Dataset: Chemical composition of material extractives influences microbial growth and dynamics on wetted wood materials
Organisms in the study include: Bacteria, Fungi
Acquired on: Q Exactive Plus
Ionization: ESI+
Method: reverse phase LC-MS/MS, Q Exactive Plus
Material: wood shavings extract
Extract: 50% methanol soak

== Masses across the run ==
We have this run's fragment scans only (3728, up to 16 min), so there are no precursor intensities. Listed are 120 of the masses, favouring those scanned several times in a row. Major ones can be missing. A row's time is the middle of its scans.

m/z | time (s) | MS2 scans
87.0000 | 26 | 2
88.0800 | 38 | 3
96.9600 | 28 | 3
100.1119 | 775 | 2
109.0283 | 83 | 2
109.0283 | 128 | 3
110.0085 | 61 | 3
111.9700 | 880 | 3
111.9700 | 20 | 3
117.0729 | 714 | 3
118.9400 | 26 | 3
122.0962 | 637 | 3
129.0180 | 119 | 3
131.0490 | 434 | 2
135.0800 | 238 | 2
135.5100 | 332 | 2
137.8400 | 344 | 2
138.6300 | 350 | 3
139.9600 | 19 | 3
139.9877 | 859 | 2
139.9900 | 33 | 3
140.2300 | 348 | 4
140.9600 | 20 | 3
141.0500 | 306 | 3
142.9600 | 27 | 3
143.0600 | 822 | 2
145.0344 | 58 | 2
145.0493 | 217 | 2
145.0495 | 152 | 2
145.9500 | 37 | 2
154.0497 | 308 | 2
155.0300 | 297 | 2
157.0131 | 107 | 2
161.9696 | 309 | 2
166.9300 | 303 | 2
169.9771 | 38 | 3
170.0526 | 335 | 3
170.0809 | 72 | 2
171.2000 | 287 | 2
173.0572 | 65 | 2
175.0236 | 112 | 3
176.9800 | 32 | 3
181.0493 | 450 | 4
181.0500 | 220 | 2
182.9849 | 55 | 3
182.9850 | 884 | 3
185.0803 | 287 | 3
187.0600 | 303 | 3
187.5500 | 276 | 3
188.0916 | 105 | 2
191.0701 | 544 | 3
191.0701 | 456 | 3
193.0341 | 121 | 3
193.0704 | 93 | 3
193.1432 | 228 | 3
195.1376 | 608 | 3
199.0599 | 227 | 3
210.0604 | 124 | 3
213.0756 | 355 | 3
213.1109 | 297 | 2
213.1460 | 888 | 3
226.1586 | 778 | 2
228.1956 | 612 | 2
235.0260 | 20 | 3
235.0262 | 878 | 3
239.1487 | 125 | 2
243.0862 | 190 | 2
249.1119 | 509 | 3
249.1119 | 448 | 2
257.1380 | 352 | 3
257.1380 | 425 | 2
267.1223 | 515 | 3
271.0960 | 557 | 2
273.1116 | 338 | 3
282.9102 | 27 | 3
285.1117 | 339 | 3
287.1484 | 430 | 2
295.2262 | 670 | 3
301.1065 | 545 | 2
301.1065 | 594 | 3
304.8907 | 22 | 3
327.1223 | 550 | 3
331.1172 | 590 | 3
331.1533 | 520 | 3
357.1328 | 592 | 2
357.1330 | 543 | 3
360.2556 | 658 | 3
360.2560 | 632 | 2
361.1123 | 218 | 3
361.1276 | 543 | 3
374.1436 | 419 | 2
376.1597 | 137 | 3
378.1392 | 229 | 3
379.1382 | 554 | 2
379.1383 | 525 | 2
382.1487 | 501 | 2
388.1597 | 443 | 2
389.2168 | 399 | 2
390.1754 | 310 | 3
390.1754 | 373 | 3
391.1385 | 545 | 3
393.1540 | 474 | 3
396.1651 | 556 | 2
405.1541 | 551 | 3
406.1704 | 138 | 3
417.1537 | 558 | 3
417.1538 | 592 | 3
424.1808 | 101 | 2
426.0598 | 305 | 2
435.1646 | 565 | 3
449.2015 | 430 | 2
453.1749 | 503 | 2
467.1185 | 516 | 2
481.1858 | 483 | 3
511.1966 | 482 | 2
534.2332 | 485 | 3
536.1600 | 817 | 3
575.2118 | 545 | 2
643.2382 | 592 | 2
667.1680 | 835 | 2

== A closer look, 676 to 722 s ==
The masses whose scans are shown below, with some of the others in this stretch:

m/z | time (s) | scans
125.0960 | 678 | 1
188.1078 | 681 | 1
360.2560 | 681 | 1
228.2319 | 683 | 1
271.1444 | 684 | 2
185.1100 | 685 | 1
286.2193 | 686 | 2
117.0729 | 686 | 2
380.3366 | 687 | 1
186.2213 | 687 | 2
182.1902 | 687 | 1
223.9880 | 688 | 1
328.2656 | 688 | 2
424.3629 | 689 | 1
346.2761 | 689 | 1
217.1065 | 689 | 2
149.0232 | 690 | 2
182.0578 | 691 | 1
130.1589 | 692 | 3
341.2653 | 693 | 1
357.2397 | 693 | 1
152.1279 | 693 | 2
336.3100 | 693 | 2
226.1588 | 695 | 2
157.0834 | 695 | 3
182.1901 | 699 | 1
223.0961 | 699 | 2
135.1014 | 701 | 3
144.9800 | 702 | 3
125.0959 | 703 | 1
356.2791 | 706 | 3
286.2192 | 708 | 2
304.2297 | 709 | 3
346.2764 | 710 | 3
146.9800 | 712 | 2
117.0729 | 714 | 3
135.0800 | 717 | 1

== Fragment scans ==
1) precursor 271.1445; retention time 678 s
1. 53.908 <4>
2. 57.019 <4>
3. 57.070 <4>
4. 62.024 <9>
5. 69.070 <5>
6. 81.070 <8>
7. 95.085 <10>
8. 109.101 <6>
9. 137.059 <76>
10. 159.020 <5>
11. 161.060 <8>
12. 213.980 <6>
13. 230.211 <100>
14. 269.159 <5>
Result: Best ion formula, uncertain: C16H19N2O2+. This spectrum alone may not be enough to confirm it. Much of the strong signal is not assigned to this ion.

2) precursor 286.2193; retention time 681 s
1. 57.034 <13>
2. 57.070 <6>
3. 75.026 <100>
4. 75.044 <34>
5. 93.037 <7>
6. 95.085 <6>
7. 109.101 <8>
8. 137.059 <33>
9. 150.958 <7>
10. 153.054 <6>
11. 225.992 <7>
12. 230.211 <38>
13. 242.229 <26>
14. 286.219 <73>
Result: Mass differences fit CO2 to 242.229. Small ions: 109.101 C8H13+, 95.085 C7H11+, 75.044 C3H7O2+, 57.070 C4H9+, 57.034 C3H5O+.

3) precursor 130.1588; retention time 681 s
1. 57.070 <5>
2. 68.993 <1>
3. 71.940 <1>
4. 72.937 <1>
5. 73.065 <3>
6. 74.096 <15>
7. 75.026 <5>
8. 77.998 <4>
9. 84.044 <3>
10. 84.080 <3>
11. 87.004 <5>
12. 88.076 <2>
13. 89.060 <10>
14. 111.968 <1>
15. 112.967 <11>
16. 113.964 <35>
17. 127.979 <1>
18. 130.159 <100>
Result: Ion formula C8H20N+; adduct and structure open. A better scan would help confirm this.

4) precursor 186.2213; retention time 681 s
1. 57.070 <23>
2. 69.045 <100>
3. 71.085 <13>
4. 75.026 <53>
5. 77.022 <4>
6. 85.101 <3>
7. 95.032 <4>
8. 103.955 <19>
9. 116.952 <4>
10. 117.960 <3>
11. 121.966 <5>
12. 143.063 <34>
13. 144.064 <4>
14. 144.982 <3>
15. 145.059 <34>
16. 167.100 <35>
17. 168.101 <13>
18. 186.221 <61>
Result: Ion formula C12H28N+; adduct and structure open. May be an in-source fragment. Much of the strong signal is not assigned to this ion.

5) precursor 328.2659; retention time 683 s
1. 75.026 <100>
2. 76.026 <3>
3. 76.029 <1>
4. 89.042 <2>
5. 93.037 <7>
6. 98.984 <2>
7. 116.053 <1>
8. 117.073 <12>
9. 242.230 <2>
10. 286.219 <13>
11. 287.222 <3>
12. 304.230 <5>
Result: Mass differences fit C3H6 to 286.219. Tentative formulas, best first: C19H38NOS+, score 0.30.

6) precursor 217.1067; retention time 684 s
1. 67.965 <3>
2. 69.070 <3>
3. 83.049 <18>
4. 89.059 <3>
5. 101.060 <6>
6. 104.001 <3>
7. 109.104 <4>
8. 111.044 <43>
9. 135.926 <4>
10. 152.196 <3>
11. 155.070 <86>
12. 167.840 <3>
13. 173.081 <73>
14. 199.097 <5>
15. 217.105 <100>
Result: Tentative formulas, best first: C10H17O5+, score 0.84. The first would be C10H16O5 as [M+H]+. Assuming C10H17O5+: assigned ions: 199.097 C10H15O4+, 173.081 C8H13O4+, 155.070 C8H11O3+, 111.044 C6H7O2+, 101.060 C5H9O2+, 89.059 C4H9O2+, 83.049 C5H7O+, 69.070 C5H9+.

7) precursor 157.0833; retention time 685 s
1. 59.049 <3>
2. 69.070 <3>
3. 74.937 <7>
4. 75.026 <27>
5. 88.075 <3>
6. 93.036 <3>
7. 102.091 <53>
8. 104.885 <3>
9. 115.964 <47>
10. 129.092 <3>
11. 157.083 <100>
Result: Small ions: 88.075 C4H10NO+, 59.049 C3H7O+.

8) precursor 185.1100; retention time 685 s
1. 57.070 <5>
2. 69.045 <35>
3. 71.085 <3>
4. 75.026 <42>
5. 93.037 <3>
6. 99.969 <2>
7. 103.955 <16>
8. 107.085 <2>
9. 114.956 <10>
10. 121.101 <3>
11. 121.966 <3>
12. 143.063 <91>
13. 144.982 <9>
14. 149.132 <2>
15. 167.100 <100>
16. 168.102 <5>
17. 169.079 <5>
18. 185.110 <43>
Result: Mass differences fit H2O to 167.100, C3H6 to 143.063. Small ions: 69.045 C3H5N2+.

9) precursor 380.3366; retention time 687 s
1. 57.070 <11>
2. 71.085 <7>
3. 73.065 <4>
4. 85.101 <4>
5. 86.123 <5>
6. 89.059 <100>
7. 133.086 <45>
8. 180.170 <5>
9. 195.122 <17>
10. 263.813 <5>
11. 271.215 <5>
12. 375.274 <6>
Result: [M+NH4]+ of C20H42O5; probably 3,6,9,12-Tetraoxatetracosan-1-ol, CCCCCCCCCCCCOCCOCCOCCOCCO or a near isomer. (p = 0.79).
Fragment ions: 195.122 = C8H19O5+; 85.101 = C6H13+; 73.065 = C4H9O+; 71.085 = C5H11+; 57.070 = C4H9+

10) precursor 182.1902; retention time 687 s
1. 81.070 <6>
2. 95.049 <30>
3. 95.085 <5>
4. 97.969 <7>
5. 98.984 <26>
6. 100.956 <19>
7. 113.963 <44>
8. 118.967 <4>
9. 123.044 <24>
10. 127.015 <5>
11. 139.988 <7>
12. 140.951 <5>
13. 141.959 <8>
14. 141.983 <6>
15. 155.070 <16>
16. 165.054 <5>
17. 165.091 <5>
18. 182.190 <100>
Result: Best ion formula, uncertain: C12H24N+.

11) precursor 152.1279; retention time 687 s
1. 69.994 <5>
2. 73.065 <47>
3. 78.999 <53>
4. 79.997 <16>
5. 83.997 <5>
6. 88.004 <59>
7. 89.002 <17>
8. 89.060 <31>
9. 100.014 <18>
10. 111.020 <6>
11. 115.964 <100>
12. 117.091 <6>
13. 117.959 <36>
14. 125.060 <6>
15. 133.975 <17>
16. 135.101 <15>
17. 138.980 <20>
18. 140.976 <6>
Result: Ion formula C6H18NO3+; adduct and structure open. Much of the strong signal is not assigned to this ion.

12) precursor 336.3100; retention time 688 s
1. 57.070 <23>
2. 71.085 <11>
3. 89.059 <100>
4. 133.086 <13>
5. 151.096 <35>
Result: [M+NH4]+ of C18H38O4; probably Triethylene Glycol Monododecyl Ether, CCCCCCCCCCCCOCCOCCOCCO or a near isomer. (p = 0.77).
Fragment ions: 151.096 = C6H15O4+; 71.085 = C5H11+; 57.070 = C4H9+

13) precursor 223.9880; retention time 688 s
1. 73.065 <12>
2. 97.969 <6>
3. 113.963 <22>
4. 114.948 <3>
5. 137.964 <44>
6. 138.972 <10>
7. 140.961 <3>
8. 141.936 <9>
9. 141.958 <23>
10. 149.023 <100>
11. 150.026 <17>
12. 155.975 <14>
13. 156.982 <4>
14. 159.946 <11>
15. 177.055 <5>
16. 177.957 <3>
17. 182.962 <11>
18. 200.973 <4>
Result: Reads as inorganic or metal-containing ion. (p = 0.80)

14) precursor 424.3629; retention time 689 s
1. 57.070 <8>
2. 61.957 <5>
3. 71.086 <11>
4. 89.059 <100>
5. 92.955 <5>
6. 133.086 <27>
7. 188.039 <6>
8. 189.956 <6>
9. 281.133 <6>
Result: [M+NH4]+ of C22H46O6; probably Laureth-5, CCCCCCCCCCCCOCCOCCOCCOCCOCCO or a near isomer. (p = 0.72). Likely class: Organooxygen compounds.
Fragment ions: 71.086 = C5H11+; 57.070 = C4H9+

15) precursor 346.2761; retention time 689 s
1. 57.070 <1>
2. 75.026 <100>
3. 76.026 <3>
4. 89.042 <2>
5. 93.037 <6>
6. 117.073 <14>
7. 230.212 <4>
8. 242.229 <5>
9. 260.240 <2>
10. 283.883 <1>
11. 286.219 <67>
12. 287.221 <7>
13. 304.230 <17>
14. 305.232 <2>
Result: Mass differences fit C3H6 to 304.230. Tentative formulas, best first: C19H40NO2S+, score 0.11.

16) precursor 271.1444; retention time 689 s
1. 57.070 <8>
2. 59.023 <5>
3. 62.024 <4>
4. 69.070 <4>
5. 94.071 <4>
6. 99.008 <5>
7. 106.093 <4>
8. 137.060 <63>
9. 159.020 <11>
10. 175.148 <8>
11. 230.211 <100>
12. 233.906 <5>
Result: Small ions: 57.070 C4H9+.

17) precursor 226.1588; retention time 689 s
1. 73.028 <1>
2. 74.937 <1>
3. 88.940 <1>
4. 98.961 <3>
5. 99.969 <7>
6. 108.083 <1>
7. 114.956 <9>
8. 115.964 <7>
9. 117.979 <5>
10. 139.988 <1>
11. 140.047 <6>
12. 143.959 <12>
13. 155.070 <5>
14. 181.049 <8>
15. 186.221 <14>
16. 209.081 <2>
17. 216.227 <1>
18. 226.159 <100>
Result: No confident match or formula.

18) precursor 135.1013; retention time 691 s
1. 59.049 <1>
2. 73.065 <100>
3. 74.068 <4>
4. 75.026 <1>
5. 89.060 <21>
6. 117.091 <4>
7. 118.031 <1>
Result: [M+H]+ of C6H14O3, probably 2-(2-Ethoxyethoxy)ethanol, CCOCCOCCO. (p = 0.80).
Fragment ions: 89.060 = C4H9O2+; 73.065 = C4H9O+
Structure candidates for C6H14O3 [M+H]+, most likely first: 0.80 2-(2-Ethoxyethoxy)ethanol, CCOCCOCCO; 0.20 none of these

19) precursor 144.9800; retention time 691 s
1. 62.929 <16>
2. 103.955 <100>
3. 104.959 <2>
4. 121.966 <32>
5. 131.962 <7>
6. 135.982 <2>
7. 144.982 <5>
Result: Reads as inorganic or metal-containing ion. (p = 0.80)

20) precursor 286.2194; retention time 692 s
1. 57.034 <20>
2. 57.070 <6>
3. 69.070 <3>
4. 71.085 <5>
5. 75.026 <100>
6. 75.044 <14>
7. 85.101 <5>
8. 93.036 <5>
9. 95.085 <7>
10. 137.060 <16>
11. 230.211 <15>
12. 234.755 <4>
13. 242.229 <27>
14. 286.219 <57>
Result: Mass differences fit CO2 to 242.229. Small ions: 95.085 C7H11+, 75.044 C3H7O2+, 71.085 C5H11+, 57.070 C4H9+, 57.034 C3H5O+. Tentative formulas, best first: C16H32NOS+, score 0.39.

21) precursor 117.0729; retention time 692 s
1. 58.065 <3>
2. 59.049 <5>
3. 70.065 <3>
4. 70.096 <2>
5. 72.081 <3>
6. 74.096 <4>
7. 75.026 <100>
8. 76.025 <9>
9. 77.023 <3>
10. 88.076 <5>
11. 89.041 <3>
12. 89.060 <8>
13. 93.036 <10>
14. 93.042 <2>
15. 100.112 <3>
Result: Mass differences fit C3H6 to 75.026. Tentative formulas, best first: C6H13S+, score 0.17.

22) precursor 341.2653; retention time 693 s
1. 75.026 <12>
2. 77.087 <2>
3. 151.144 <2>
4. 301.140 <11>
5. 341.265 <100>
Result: Appears at about the same time as scan 12, and the two masses fit one molecule, C18H38O4, as [M+NH4]+ there and [M+Na]+ here. The ion is then C18H38NaO4+.

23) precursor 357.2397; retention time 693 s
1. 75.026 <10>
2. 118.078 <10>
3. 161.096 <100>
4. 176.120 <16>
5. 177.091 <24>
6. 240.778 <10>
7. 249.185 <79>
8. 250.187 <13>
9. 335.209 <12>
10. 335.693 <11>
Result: Elutes with scan 12, and together they fit one molecule, C18H38O4, as [M+NH4]+ there and [M+K]+ here. That would make the ion C18H38KO4+.

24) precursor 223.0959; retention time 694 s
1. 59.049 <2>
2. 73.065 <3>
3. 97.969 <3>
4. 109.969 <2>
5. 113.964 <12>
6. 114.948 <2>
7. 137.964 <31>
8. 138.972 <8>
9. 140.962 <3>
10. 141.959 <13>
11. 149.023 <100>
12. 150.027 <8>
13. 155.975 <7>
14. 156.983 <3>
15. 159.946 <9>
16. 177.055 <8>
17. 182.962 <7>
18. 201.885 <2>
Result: [M+H]+ of C12H14O4; best candidate, uncertain: Diethyl phthalate, CCOC(=O)c1ccccc1C(=O)OCC. (p = 0.57).
Fragment ions: 177.055 = C10H9O3+; 149.023 = C8H5O3+
Structure candidates for C12H14O4 [M+H]+, most likely first: 0.57 Diethyl phthalate, CCOC(=O)c1ccccc1C(=O)OCC; 0.43 none of these

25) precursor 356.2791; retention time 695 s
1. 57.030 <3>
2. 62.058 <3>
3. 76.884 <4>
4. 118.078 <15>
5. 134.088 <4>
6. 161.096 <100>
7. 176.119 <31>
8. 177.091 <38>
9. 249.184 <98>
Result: [M+NH4]+ of C20H34O4; best candidate, uncertain: 1,4-bis(2-tert-butylperoxypropan-2-yl)benzene, CC(C)(C)OOC(C)(C)c1ccc(C(C)(C)OOC(C)(C)C)cc1. (p = 0.56).
Fragment ions: 177.091 = C11H13O2+; 176.119 = C12H16O+•; 161.096 = C11H13O+; 118.078 = C9H10+•
Structure candidates for C20H34O4 [M+NH4]+, most likely first: 0.56 1,4-bis(2-tert-butylperoxypropan-2-yl)benzene, CC(C)(C)OOC(C)(C)c1ccc(C(C)(C)OOC(C)(C)C)cc1; 0.44 none of these

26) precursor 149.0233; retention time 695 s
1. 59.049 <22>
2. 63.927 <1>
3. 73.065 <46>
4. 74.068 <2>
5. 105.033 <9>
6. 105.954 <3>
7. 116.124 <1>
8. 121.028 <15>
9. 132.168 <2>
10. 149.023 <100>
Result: Ion formula C8H5O3+; adduct and structure open. A better scan would help confirm this.

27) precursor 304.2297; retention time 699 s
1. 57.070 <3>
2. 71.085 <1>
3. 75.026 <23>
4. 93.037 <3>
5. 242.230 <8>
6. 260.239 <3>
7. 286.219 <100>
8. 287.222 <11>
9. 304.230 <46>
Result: Mass differences fit H2O to 286.219. Tentative formulas, best first: C16H34NO2S+, score 0.50. The first would be C16H33NO2S as [M+H]+. Assuming C16H34NO2S+: assigned product ions: 286.219 C16H32NOS+, 75.026 C3H7S+.

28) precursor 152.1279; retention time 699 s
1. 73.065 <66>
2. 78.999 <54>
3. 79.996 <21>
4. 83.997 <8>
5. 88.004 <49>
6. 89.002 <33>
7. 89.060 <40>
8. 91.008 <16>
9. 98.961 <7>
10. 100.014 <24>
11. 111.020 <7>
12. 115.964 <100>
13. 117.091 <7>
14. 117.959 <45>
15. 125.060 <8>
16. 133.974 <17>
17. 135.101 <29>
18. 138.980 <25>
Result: Ion formula C6H18NO3+; adduct and structure open. Much of the strong signal is not assigned to this ion.

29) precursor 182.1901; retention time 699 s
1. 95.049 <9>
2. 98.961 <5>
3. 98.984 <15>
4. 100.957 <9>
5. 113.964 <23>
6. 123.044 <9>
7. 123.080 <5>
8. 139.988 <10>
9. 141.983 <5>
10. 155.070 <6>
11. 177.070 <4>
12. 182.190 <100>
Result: Best ion formula, uncertain: C12H24N+.

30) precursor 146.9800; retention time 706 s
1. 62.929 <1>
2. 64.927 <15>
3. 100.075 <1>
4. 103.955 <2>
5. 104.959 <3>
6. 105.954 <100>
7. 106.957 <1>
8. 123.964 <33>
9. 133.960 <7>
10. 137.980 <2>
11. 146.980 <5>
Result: Reads as inorganic or metal-containing ion. (p = 0.80)

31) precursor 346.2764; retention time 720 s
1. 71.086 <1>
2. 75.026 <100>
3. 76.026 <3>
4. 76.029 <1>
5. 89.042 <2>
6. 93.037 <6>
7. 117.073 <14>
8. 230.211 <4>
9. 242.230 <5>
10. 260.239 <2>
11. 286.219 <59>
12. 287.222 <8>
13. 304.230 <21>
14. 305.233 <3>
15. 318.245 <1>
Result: Mass differences fit C3H6 to 304.230. Tentative formulas, best first: C19H40NO2S+, score 0.12.

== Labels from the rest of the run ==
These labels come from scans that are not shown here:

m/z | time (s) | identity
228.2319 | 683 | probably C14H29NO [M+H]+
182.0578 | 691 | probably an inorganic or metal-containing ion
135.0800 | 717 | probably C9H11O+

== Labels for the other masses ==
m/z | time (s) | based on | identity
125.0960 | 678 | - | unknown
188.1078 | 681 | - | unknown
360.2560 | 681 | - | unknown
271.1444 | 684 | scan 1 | tentatively C16H19N2O2+ (the spectrum may be mixed)
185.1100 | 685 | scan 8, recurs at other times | unknown (perhaps background, or a peak's tail)
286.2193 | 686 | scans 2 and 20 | unknown
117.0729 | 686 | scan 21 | unknown
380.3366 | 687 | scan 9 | likely 3,6,9,12-Tetraoxatetracosan-1-ol or an isomer, C20H42O5 [M+NH4]+, usually a lab contaminant
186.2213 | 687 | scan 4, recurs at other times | probably C12H28N+ (the spectrum may be mixed) (perhaps background, or a peak's tail)
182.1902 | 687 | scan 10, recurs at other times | tentatively C12H24N+ (perhaps background, or a peak's tail)
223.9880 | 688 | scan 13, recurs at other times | probably an inorganic or metal-containing ion (perhaps background, or a peak's tail)
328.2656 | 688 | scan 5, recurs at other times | unknown (perhaps background, or a peak's tail)
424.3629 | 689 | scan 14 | likely Laureth-5 or an isomer, C22H46O6 [M+NH4]+, usually a lab contaminant
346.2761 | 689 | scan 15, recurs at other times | unknown (perhaps background, or a peak's tail)
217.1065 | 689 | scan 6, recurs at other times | unknown (perhaps background, or a peak's tail)
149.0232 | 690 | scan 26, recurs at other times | probably C8H5O3+ (perhaps background, or a peak's tail)
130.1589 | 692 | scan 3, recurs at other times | probably C8H20N+ (perhaps background, or a peak's tail)
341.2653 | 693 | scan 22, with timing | probably [M+Na]+ of the molecule that gives 336.3100 (likely Triethylene Glycol Monododecyl Ether or an isomer), usually a lab contaminant
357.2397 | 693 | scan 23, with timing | probably [M+K]+ of the molecule that gives 336.3100 (likely Triethylene Glycol Monododecyl Ether or an isomer), usually a lab contaminant
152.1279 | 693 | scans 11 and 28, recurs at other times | probably C6H18NO3+ (the spectrum may be mixed) (perhaps background, or a peak's tail)
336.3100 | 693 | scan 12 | likely Triethylene Glycol Monododecyl Ether or an isomer, C18H38O4 [M+NH4]+, usually a lab contaminant
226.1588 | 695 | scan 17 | unknown
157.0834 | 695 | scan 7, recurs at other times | unknown (perhaps background, or a peak's tail)
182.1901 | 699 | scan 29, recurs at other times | tentatively C12H24N+ (perhaps background, or a peak's tail)
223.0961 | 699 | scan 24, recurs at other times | tentatively Diethyl phthalate, C12H14O4 [M+H]+, usually a lab contaminant (perhaps background, or a peak's tail)
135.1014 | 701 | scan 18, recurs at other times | likely 2-(2-Ethoxyethoxy)ethanol, C6H14O3 [M+H]+, usually a lab contaminant (perhaps background, or a peak's tail)
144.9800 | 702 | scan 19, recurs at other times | probably an inorganic or metal-containing ion (perhaps background, or a peak's tail)
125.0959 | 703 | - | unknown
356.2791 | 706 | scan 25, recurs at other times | tentatively 1,4-bis(2-tert-butylperoxypropan-2-yl)benzene, C20H34O4 [M+NH4]+, usually a lab contaminant (perhaps background, or a peak's tail)
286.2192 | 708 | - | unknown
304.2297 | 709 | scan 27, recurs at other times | unknown (perhaps background, or a peak's tail)
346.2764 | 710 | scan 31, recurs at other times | unknown (perhaps background, or a peak's tail)
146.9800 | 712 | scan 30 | probably an inorganic or metal-containing ion
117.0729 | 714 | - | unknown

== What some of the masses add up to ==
- At 693 s, 3 masses probably come from one molecule, likely Triethylene Glycol Monododecyl Ether or an isomer (C18H38O4), usually a lab contaminant: 336.3100 [M+NH4]+, 341.2653 [M+Na]+ and 357.2397 [M+K]+.